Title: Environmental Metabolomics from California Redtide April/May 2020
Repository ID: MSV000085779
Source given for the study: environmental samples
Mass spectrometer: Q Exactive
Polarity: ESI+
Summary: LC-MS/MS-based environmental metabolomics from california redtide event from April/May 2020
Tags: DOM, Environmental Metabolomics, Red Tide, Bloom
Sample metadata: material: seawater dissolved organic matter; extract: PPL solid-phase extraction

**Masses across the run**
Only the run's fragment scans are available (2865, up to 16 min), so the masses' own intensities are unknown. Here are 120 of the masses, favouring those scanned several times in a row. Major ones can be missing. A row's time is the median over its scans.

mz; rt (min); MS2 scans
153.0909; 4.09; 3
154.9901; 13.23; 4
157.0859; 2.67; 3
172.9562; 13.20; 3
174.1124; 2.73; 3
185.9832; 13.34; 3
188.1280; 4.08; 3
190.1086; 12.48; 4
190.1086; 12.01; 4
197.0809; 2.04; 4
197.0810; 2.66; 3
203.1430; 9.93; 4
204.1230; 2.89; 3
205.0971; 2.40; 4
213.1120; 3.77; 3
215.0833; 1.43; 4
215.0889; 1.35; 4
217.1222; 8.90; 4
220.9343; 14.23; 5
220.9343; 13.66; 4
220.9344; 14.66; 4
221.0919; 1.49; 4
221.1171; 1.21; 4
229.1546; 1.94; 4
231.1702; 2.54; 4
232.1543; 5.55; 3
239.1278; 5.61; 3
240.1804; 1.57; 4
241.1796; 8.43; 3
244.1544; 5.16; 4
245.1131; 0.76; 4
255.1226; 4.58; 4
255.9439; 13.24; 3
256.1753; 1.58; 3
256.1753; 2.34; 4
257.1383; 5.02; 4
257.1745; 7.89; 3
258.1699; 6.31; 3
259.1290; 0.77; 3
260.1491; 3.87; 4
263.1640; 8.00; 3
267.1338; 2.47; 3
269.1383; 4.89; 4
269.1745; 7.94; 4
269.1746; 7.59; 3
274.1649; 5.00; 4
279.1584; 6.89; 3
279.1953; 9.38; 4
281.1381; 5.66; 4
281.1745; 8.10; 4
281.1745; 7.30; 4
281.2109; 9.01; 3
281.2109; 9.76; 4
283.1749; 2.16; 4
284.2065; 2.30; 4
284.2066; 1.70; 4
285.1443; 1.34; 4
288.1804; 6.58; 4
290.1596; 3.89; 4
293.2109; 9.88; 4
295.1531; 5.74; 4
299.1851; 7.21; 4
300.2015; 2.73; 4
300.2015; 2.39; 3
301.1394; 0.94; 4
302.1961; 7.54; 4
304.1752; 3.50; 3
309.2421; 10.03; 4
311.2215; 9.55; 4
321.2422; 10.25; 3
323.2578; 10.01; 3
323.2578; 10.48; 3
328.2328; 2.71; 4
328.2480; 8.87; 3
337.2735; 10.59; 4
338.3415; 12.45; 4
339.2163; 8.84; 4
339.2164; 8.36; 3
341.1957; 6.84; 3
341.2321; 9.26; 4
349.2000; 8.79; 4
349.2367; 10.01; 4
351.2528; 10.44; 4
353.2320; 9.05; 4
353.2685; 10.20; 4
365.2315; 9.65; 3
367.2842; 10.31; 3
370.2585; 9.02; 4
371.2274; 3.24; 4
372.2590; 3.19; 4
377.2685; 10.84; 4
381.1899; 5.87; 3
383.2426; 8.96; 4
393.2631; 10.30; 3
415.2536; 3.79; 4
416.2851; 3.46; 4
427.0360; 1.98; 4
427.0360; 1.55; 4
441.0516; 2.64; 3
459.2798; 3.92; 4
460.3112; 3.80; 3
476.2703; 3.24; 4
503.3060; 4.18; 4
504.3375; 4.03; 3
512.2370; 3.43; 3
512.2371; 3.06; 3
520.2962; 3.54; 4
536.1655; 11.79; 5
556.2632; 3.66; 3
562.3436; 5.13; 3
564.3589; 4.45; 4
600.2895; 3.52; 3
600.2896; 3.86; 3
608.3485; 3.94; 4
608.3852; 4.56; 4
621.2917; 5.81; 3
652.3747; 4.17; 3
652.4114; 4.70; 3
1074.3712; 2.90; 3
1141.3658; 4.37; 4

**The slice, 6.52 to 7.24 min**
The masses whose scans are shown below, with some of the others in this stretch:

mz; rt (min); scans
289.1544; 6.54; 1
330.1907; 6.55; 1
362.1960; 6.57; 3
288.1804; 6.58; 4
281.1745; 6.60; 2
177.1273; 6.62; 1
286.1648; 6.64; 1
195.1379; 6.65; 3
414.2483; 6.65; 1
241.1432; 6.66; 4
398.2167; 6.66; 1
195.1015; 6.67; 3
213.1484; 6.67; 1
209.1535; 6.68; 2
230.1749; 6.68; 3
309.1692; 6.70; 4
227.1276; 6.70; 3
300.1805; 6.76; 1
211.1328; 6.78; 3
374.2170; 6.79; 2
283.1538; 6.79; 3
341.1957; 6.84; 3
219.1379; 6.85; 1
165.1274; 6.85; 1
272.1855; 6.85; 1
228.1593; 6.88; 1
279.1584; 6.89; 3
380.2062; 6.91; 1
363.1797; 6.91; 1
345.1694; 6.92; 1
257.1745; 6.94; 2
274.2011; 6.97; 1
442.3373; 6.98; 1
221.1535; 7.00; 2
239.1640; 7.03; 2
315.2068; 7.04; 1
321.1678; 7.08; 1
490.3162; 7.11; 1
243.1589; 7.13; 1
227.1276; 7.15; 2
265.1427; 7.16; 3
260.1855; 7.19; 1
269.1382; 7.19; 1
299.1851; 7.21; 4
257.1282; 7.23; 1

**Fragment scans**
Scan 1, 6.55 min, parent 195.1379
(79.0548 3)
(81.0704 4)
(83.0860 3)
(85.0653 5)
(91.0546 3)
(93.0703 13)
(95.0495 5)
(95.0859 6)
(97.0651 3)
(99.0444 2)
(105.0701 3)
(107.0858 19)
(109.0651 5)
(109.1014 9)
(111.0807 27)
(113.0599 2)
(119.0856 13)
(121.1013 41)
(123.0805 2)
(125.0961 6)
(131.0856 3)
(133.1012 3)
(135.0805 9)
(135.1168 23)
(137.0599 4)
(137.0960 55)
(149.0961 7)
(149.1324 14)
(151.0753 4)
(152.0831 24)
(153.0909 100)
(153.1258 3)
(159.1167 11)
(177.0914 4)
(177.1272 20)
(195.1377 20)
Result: Ion formula C12H19O2+; adduct and structure open.
Peak assignments:
- 81.0704 C6H9+
- 85.0653 C5H9O+
- 93.0703 C7H9+
- 95.0495 C6H7O+
- 95.0859 C7H11+
- 107.0858 C8H11+
- 109.0651 C7H9O+
- 109.1014 C8H13+
- 111.0807 C7H11O+
- 119.0856 C9H11+
- 125.0961 C8H13O+
- 137.0599 C8H9O2+
- 149.1324 C11H17+
- 152.0831 C9H12O2+•
- 153.0909 C9H13O2+
- 159.1167 C12H15+
- 177.1272 C12H17O+
- 195.1377 C12H19O2+ (precursor)

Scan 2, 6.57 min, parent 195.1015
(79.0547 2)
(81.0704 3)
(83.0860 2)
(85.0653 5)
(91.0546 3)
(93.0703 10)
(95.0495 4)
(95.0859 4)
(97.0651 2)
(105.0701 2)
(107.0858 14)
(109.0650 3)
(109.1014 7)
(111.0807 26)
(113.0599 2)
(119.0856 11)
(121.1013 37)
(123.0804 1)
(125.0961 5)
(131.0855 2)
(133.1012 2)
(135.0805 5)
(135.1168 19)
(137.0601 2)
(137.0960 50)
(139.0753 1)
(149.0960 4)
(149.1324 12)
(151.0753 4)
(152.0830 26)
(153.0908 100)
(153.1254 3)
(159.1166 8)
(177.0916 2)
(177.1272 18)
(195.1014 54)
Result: Ion C11H15O3+, likely [M+H]+ of C11H14O3; structure open.
Peak assignments:
- 85.0653 C5H9O+
- 93.0703 C7H9+
- 95.0859 C7H11+
- 107.0858 C8H11+
- 109.1014 C8H13+
- 111.0807 C7H11O+
- 119.0856 C9H11+
- 125.0961 C8H13O+
- 152.0830 C9H12O2+•
- 153.0908 C9H13O2+
- 195.1014 C11H15O3+ (precursor)

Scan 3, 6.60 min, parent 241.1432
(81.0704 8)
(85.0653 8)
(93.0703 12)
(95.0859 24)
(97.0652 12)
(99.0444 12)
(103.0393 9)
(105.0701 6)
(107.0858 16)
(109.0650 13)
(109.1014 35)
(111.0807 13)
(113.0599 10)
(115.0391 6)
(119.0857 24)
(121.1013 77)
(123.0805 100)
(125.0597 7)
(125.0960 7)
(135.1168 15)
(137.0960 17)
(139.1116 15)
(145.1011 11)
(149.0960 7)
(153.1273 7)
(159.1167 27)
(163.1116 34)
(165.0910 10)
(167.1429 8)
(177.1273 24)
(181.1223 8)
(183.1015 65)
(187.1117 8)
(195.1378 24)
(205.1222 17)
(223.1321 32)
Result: Ion C13H21O4+, likely [M+H]+ of C13H20O4; structure open.
Peak assignments:
- 81.0704 C6H9+
- 85.0653 C5H9O+
- 93.0703 C7H9+
- 95.0859 C7H11+
- 97.0652 C6H9O+
- 99.0444 C5H7O2+
- 103.0393 C4H7O3+
- 105.0701 C8H9+
- 107.0858 C8H11+
- 109.0650 C7H9O+
- 109.1014 C8H13+
- 111.0807 C7H11O+
- 113.0599 C6H9O2+
- 115.0391 C5H7O3+
- 119.0857 C9H11+
- 125.0597 C7H9O2+
- 125.0960 C8H13O+
- 139.1116 C9H15O+
- 145.1011 C11H13+
- 153.1273 C10H17O+
- 159.1167 C12H15+
- 163.1116 C11H15O+
- 165.0910 C10H13O2+
- 167.1429 C11H19O+
- 177.1273 C12H17O+
- 181.1223 C11H17O2+
- 183.1015 C10H15O3+
- 187.1117 C13H15O+
- 195.1378 C12H19O2+
- 205.1222 C13H17O2+

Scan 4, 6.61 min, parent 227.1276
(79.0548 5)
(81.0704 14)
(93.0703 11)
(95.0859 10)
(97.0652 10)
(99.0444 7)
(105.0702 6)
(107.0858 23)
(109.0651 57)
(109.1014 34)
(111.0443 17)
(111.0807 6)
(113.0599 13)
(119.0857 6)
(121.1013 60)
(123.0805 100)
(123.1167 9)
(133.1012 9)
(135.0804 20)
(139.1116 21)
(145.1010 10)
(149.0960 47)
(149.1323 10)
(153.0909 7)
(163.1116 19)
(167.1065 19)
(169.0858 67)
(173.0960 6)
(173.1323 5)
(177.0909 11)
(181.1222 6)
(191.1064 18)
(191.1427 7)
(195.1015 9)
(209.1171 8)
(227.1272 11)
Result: Ion C12H19O4+, likely [M+H]+ of C12H18O4; structure open.
Peak assignments:
- 79.0548 C6H7+
- 81.0704 C6H9+
- 93.0703 C7H9+
- 95.0859 C7H11+
- 97.0652 C6H9O+
- 99.0444 C5H7O2+
- 105.0702 C8H9+
- 107.0858 C8H11+
- 109.0651 C7H9O+
- 109.1014 C8H13+
- 111.0443 C6H7O2+
- 111.0807 C7H11O+
- 113.0599 C6H9O2+
- 119.0857 C9H11+
- 139.1116 C9H15O+
- 145.1010 C11H13+
- 149.1323 C11H17+
- 153.0909 C9H13O2+
- 163.1116 C11H15O+
- 167.1065 C10H15O2+
- 169.0858 C9H13O3+
- 173.0960 C12H13O+
- 177.0909 C11H13O2+
- 181.1222 C11H17O2+
- 191.1064 C12H15O2+
- 195.1015 C11H15O3+
- 209.1171 C12H17O3+
- 227.1272 C12H19O4+ (precursor)

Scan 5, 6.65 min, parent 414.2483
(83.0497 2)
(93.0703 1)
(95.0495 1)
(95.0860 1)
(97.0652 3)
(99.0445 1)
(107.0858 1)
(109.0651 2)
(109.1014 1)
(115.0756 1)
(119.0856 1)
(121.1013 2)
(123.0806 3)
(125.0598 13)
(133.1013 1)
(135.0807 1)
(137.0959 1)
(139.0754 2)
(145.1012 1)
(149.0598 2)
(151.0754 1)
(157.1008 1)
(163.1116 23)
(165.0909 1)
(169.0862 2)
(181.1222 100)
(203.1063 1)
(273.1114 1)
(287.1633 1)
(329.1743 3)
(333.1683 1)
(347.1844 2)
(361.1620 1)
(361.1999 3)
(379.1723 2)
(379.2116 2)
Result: Ion C21H36NO7+, likely [M+NH4]+ of C21H32O7; structure open.
Peak assignments:
- 125.0598 C7H9O2+
- 163.1116 C11H15O+
- 181.1222 C11H17O2+

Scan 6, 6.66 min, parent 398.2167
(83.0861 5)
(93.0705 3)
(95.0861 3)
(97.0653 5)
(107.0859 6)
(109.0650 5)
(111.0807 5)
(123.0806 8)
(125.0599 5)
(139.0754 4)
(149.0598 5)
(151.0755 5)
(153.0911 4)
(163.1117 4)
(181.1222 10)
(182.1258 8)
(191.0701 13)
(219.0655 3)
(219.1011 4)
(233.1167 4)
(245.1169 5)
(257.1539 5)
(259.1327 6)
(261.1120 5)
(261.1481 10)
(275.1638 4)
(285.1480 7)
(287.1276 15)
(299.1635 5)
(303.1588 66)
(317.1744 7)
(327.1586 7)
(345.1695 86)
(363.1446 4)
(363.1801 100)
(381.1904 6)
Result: Ion C20H32NO7+, likely [M+NH4]+ of C20H28O7; structure open.

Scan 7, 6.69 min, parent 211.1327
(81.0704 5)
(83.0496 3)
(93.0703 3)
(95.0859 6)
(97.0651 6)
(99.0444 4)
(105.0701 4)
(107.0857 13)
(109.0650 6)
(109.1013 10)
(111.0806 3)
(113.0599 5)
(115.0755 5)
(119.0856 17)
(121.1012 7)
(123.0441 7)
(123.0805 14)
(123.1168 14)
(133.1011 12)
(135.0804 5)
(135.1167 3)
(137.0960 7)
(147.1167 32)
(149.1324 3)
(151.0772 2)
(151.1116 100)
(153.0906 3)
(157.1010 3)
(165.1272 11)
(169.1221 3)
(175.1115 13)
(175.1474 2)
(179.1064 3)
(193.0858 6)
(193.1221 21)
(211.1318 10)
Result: Ion C12H19O3+, likely [M+H]+ of C12H18O3; structure open.
Peak assignments:
- 81.0704 C6H9+
- 95.0859 C7H11+
- 97.0651 C6H9O+
- 107.0857 C8H11+
- 109.0650 C7H9O+
- 109.1013 C8H13+
- 113.0599 C6H9O2+
- 115.0755 C6H11O2+
- 119.0856 C9H11+
- 123.0441 C7H7O2+
- 151.1116 C10H15O+
- 165.1272 C11H17O+
- 175.1115 C12H15O+
- 193.1221 C12H17O2+
- 211.1318 C12H19O3+ (precursor)

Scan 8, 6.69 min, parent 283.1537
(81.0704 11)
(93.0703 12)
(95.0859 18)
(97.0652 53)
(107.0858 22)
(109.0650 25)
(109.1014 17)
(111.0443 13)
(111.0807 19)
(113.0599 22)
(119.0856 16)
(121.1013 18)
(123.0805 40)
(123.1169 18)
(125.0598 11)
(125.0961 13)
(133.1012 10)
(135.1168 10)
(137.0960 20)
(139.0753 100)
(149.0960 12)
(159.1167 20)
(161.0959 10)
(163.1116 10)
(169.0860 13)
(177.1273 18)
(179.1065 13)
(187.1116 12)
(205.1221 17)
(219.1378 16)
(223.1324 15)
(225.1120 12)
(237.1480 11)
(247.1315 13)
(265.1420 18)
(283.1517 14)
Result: Ion C15H23O5+, likely [M+H]+ of C15H22O5; structure open.
Possible structures for C15H22O5 [M+H]+ (probability):
- artemisinin, CC1CCC2C(C)C(=O)OC3OC4(C)CCC1C32OO4: 36%
- CC1CCC2CC(=O)OC3(C)OC4(C)CCC1C23OO4: 11%
- CC1CCC2C(C)C(=O)OC3OC4CC1C32OC4(C)O: 10%
- other: 43%
Peak assignments:
- 81.0704 C6H9+
- 93.0703 C7H9+
- 95.0859 C7H11+
- 97.0652 C6H9O+
- 107.0858 C8H11+
- 109.0650 C7H9O+
- 109.1014 C8H13+
- 111.0443 C6H7O2+
- 111.0807 C7H11O+
- 113.0599 C6H9O2+
- 119.0856 C9H11+
- 125.0598 C7H9O2+
- 125.0961 C8H13O+
- 139.0753 C8H11O2+
- 159.1167 C12H15+
- 161.0959 C11H13O+
- 163.1116 C11H15O+
- 169.0860 C9H13O3+
- 177.1273 C12H17O+
- 179.1065 C11H15O2+
- 187.1116 C13H15O+
- 205.1221 C13H17O2+
- 219.1378 C14H19O2+
- 225.1120 C12H17O4+
- 283.1517 C15H23O5+ (precursor)

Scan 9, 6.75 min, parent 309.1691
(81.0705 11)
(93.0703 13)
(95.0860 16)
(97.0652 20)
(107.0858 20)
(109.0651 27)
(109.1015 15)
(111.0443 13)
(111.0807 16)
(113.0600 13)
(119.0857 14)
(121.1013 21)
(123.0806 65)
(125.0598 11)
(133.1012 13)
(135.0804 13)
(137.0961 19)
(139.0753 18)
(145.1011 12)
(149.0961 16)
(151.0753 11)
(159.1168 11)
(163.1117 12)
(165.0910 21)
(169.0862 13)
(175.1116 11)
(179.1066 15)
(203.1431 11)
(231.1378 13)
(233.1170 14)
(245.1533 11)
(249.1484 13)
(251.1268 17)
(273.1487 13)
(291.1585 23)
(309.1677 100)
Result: Losses from the precursor: H2O to 291.1585, 2 H2O to 273.1487, C2H4O2 to 249.1484, C6H10O4 to 163.1117. Small ions: 125.0598 C7H9O2+, 119.0857 C9H11+, 113.0600 C6H9O2+, 111.0807 C7H11O+, 111.0443 C6H7O2+, 109.1015 C8H13+, 109.0651 C7H9O+, 107.0858 C8H11+, 97.0652 C6H9O+, 95.0860 C7H11+, 93.0703 C7H9+, 81.0705 C6H9+.

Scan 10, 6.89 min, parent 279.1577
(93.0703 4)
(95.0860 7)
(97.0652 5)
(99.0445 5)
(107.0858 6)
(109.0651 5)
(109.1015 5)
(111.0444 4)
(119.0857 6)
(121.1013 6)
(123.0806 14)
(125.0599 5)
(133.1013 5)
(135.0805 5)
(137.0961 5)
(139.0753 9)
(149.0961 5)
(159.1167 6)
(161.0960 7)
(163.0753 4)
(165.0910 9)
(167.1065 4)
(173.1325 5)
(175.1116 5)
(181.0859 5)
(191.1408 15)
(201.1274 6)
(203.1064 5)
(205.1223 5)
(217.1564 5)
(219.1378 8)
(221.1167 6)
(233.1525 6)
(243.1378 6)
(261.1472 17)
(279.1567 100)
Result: Losses from the precursor: H2O to 261.1472, 2 H2O to 243.1378, CH2O2 to 233.1525, C2H4O2 to 219.1378. Small ions: 125.0599 C7H9O2+, 119.0857 C9H11+, 111.0444 C6H7O2+, 109.1015 C8H13+, 109.0651 C7H9O+, 107.0858 C8H11+, 99.0445 C5H7O2+, 97.0652 C6H9O+, 95.0860 C7H11+, 93.0703 C7H9+.

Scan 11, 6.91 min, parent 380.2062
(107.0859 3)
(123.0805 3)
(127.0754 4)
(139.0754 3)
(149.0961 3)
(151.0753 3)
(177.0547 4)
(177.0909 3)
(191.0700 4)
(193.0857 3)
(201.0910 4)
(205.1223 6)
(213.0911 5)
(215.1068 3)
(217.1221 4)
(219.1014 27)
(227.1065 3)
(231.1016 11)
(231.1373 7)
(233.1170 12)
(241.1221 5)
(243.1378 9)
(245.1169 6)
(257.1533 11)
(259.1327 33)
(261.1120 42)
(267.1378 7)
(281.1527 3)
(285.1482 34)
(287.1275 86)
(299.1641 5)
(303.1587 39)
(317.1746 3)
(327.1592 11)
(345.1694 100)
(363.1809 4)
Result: Ion C20H30NO6+, likely [M+NH4]+ of C20H26O6; structure open.

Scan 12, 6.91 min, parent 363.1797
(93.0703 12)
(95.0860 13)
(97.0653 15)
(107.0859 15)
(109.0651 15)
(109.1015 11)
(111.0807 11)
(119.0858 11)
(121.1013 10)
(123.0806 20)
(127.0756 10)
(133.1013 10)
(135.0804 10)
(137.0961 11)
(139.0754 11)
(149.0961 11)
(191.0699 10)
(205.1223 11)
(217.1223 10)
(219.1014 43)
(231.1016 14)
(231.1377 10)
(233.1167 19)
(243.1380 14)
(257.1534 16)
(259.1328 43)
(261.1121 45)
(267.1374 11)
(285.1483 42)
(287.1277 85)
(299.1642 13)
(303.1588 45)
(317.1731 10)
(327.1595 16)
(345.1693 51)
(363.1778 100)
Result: Appears at about the same time as scan 11, and the two masses fit one molecule, C20H26O6, as [M+NH4]+ there and [M+H]+ here. From this scan alone: Losses from the precursor: H2O to 345.1693, 2 H2O to 327.1595, C2H4O2 to 303.1588, CH2O2 + H2O to 299.1642. Small ions: 127.0756 C7H11O2+, 119.0858 C9H11+, 111.0807 C7H11O+, 109.1015 C8H13+, 109.0651 C7H9O+, 107.0859 C8H11+, 97.0653 C6H9O+, 95.0860 C7H11+, 93.0703 C7H9+.

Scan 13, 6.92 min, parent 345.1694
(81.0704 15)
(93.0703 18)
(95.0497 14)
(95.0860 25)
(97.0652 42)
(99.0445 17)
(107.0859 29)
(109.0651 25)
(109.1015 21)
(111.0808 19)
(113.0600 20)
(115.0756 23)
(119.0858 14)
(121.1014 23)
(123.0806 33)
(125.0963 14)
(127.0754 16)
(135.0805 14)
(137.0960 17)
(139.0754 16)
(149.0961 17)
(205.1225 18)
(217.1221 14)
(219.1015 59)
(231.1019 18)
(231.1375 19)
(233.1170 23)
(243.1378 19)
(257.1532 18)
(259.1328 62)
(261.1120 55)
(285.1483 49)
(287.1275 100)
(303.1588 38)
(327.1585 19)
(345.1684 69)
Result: Appears at about the same time as scan 11, and together they fit one molecule, C20H26O6, as [M+NH4]+ there and [M+H-H2O]+ here. Without that clue: Losses from the precursor: C2H2O to 303.1588, C2H4O2 to 285.1483. Small ions: 127.0754 C7H11O2+, 125.0963 C8H13O+, 119.0858 C9H11+, 115.0756 C6H11O2+, 113.0600 C6H9O2+, 111.0808 C7H11O+, 109.1015 C8H13+, 109.0651 C7H9O+, 107.0859 C8H11+, 99.0445 C5H7O2+, 97.0652 C6H9O+, 95.0860 C7H11+, 95.0497 C6H7O+, 93.0703 C7H9+, 81.0704 C6H9+.

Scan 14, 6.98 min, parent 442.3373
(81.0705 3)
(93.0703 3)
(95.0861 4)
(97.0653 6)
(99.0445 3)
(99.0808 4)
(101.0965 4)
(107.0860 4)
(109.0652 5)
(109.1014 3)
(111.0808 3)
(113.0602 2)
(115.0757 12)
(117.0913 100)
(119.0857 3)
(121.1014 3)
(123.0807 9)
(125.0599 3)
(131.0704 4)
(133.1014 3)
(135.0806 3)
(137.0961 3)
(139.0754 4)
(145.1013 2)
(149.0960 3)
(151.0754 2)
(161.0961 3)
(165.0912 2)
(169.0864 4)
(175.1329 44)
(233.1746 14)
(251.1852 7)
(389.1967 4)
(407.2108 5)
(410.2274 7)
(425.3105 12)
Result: [M+NH4]+ of C21H44O8, probably PPG (7), CC(O)COC(C)COC(C)COC(C)COC(C)COC(C)COC(C)CO. Class: Organooxygen compounds.
Possible structures for C21H44O8 [M+NH4]+ (probability):
- PPG (7), CC(O)COC(C)COC(C)COC(C)COC(C)COC(C)COC(C)CO: 72%
- CC(O)COCC(C)OCC(C)OCC(C)OCC(C)OCC(C)OCC(C)O: 4%
- other: 24%
Peak assignments:
- 97.0653 C6H9O+
- 99.0808 C6H11O+
- 107.0860 C8H11+
- 109.0652 C7H9O+
- 115.0757 C6H11O2+
- 117.0913 C6H13O2+
- 175.1329 C9H19O3+
- 233.1746 C12H25O4+
- 251.1852 C12H27O5+

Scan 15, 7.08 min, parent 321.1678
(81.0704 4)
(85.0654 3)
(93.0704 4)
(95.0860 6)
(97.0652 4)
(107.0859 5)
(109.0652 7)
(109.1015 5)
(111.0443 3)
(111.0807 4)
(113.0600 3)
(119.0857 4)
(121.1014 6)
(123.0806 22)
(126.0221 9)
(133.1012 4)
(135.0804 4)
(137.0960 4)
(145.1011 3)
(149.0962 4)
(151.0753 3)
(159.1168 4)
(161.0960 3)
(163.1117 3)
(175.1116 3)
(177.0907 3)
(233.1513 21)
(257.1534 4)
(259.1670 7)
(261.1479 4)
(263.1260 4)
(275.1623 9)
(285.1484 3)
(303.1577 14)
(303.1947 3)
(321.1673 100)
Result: Ion C16H26NaO5+, likely [M+Na]+ of C16H26O5; structure open. A better scan would help confirm this.
Peak assignments:
- 81.0704 C6H9+
- 85.0654 C5H9O+
- 93.0704 C7H9+
- 95.0860 C7H11+
- 97.0652 C6H9O+
- 107.0859 C8H11+
- 109.0652 C7H9O+
- 109.1015 C8H13+
- 111.0443 C6H7O2+
- 111.0807 C7H11O+
- 113.0600 C6H9O2+
- 119.0857 C9H11+
- 145.1011 C11H13+
- 151.0753 C9H11O2+
- 159.1168 C12H15+
- 161.0960 C11H13O+
- 163.1117 C11H15O+
- 175.1116 C12H15O+
- 177.0907 C11H13O2+
- 233.1513 C13H22NaO2+
- 259.1670 C15H24NaO2+
- 261.1479 C14H22NaO3+
- 263.1260 C13H20NaO4+
- 275.1623 C15H24NaO3+
- 303.1577 C16H24NaO4+
- 321.1673 C16H26NaO5+ (precursor)

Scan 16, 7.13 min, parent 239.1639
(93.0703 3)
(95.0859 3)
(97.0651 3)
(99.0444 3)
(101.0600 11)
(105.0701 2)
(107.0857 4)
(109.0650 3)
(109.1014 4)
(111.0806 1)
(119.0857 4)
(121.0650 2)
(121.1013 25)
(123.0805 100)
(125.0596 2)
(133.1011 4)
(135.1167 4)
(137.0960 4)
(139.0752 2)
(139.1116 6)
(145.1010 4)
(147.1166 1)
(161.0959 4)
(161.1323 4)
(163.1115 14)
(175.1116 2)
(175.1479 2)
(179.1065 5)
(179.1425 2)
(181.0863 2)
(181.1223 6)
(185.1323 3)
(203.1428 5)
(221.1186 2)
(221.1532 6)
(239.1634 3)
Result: Ion C14H23O3+, likely [M+H]+ of C14H22O3; structure open.
Peak assignments:
- 101.0600 C5H9O2+
- 107.0857 C8H11+
- 139.1116 C9H15O+
- 145.1010 C11H13+
- 161.0959 C11H13O+
- 163.1115 C11H15O+
- 179.1065 C11H15O2+
- 181.1223 C11H17O2+
- 203.1428 C14H19O+
- 239.1634 C14H23O3+ (precursor)

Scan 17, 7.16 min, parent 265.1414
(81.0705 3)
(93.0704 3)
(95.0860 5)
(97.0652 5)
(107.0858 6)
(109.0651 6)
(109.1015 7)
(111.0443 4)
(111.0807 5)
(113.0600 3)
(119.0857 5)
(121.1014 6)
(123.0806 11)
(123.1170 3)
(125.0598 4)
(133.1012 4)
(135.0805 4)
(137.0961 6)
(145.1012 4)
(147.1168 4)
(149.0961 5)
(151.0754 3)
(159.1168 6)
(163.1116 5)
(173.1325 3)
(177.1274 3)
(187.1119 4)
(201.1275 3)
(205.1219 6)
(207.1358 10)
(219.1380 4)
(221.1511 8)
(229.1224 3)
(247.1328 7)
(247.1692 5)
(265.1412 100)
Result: Ion C13H22NaO4+, likely [M+Na]+ of C13H22O4; structure open. This ion alone may not settle the call.
Peak assignments:
- 81.0705 C6H9+
- 93.0704 C7H9+
- 95.0860 C7H11+
- 97.0652 C6H9O+
- 107.0858 C8H11+
- 109.0651 C7H9O+
- 109.1015 C8H13+
- 111.0443 C6H7O2+
- 111.0807 C7H11O+
- 113.0600 C6H9O2+
- 119.0857 C9H11+
- 125.0598 C7H9O2+
- 145.1012 C11H13+
- 151.0754 C9H11O2+
- 159.1168 C12H15+
- 163.1116 C11H15O+
- 173.1325 C13H17+
- 177.1274 C12H17O+
- 187.1119 C13H15O+
- 205.1219 C13H17O2+
- 207.1358 C11H20NaO2+
- 221.1511 C12H22NaO2+
- 265.1412 C13H22NaO4+ (precursor)

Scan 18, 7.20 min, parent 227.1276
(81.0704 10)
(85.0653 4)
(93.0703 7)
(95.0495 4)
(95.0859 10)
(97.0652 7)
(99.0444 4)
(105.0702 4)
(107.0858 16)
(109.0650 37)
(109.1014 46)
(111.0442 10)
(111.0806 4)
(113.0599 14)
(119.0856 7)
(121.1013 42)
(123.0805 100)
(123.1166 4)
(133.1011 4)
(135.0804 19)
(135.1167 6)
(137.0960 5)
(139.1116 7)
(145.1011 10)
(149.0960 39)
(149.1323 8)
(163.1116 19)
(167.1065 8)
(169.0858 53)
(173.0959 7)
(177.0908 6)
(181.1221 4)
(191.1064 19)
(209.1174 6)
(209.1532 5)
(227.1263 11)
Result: Ion C12H19O4+, likely [M+H]+ of C12H18O4; structure open.
Peak assignments:
- 81.0704 C6H9+
- 93.0703 C7H9+
- 95.0495 C6H7O+
- 95.0859 C7H11+
- 97.0652 C6H9O+
- 99.0444 C5H7O2+
- 105.0702 C8H9+
- 107.0858 C8H11+
- 109.0650 C7H9O+
- 109.1014 C8H13+
- 111.0442 C6H7O2+
- 111.0806 C7H11O+
- 113.0599 C6H9O2+
- 119.0856 C9H11+
- 139.1116 C9H15O+
- 145.1011 C11H13+
- 149.1323 C11H17+
- 163.1116 C11H15O+
- 167.1065 C10H15O2+
- 169.0858 C9H13O3+
- 173.0959 C12H13O+
- 177.0908 C11H13O2+
- 181.1221 C11H17O2+
- 191.1064 C12H15O2+
- 209.1174 C12H17O3+
- 227.1263 C12H19O4+ (precursor)

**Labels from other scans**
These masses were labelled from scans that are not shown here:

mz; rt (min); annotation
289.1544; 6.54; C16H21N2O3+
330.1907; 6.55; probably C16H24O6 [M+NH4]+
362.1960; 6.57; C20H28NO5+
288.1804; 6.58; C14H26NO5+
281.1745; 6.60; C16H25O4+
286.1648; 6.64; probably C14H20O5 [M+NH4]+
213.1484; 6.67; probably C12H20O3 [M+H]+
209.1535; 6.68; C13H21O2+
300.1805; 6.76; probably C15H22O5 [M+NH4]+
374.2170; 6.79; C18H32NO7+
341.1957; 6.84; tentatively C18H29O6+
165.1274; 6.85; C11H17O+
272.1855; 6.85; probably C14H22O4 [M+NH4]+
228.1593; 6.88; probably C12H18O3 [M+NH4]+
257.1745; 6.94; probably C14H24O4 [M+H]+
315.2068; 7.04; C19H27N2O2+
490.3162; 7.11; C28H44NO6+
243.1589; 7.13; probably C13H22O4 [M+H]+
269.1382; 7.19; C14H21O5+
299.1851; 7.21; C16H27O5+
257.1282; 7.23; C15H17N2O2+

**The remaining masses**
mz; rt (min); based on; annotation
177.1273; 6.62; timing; probably [M+H-2H2O]+ of the molecule that gives 213.1484 (C12H20O3)
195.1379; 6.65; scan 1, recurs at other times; C12H19O2+ (perhaps background, or a peak's tail)
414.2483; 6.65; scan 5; probably C21H32O7 [M+NH4]+
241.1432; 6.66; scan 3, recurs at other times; probably C13H20O4 [M+H]+ (perhaps background, or a peak's tail)
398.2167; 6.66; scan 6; probably C20H28O7 [M+NH4]+
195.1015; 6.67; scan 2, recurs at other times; probably C11H14O3 [M+H]+ (perhaps background, or a peak's tail)
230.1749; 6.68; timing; probably [M+NH4]+ of the molecule that gives 213.1484 (C12H20O3)
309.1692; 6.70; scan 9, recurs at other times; unknown (perhaps background, or a peak's tail)
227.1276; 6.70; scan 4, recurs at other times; probably C12H18O4 [M+H]+ (perhaps background, or a peak's tail)
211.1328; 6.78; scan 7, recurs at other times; probably C12H18O3 [M+H]+ (perhaps background, or a peak's tail)
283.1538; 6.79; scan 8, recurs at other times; probably C15H22O5 [M+H]+ (perhaps background, or a peak's tail)
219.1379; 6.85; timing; probably [M+H-2H2O]+ of the molecule that gives 272.1855 (C14H22O4)
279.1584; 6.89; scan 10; unknown
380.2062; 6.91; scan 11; probably C20H26O6 [M+NH4]+
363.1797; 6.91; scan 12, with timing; probably [M+H]+ of the molecule that gives 380.2062 (C20H26O6)
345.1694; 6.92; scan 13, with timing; probably [M+H-H2O]+ of the molecule that gives 380.2062 (C20H26O6)
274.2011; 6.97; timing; probably [M+NH4]+ of the molecule that gives 257.1745 (C14H24O4)
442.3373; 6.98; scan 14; likely PPG (7), C21H44O8 [M+NH4]+, usually a lab contaminant
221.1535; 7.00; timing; probably [M+H-2H2O]+ of the molecule that gives 257.1745 (C14H24O4)
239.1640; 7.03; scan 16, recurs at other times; probably C14H22O3 [M+H]+ (perhaps background, or a peak's tail)
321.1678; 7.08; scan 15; probably C16H26O5 [M+Na]+
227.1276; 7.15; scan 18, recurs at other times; probably C12H18O4 [M+H]+ (perhaps background, or a peak's tail)
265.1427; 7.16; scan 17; probably C13H22O4 [M+Na]+
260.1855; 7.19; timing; probably [M+NH4]+ of the molecule that gives 243.1589 (C13H22O4)

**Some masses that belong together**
- At 6.67 min, 3 masses probably come from one molecule, C12H20O3: 213.1484 [M+H]+, 230.1749 [M+NH4]+ and 177.1273 [M+H-2H2O]+.
- At 6.85 min, 2 masses probably come from one molecule, C14H22O4: 272.1855 [M+NH4]+ and 219.1379 [M+H-2H2O]+.
- At 6.91 min, 3 masses probably come from one molecule, C20H26O6: 380.2062 [M+NH4]+, 363.1797 [M+H]+ and 345.1694 [M+H-H2O]+.
- At 6.94 min, 3 masses probably come from one molecule, C14H24O4: 257.1745 [M+H]+, 274.2011 [M+NH4]+ and 221.1535 [M+H-2H2O]+.
- At 7.13 min, 2 masses probably come from one molecule, C13H22O4: 243.1589 [M+H]+ and 260.1855 [M+NH4]+.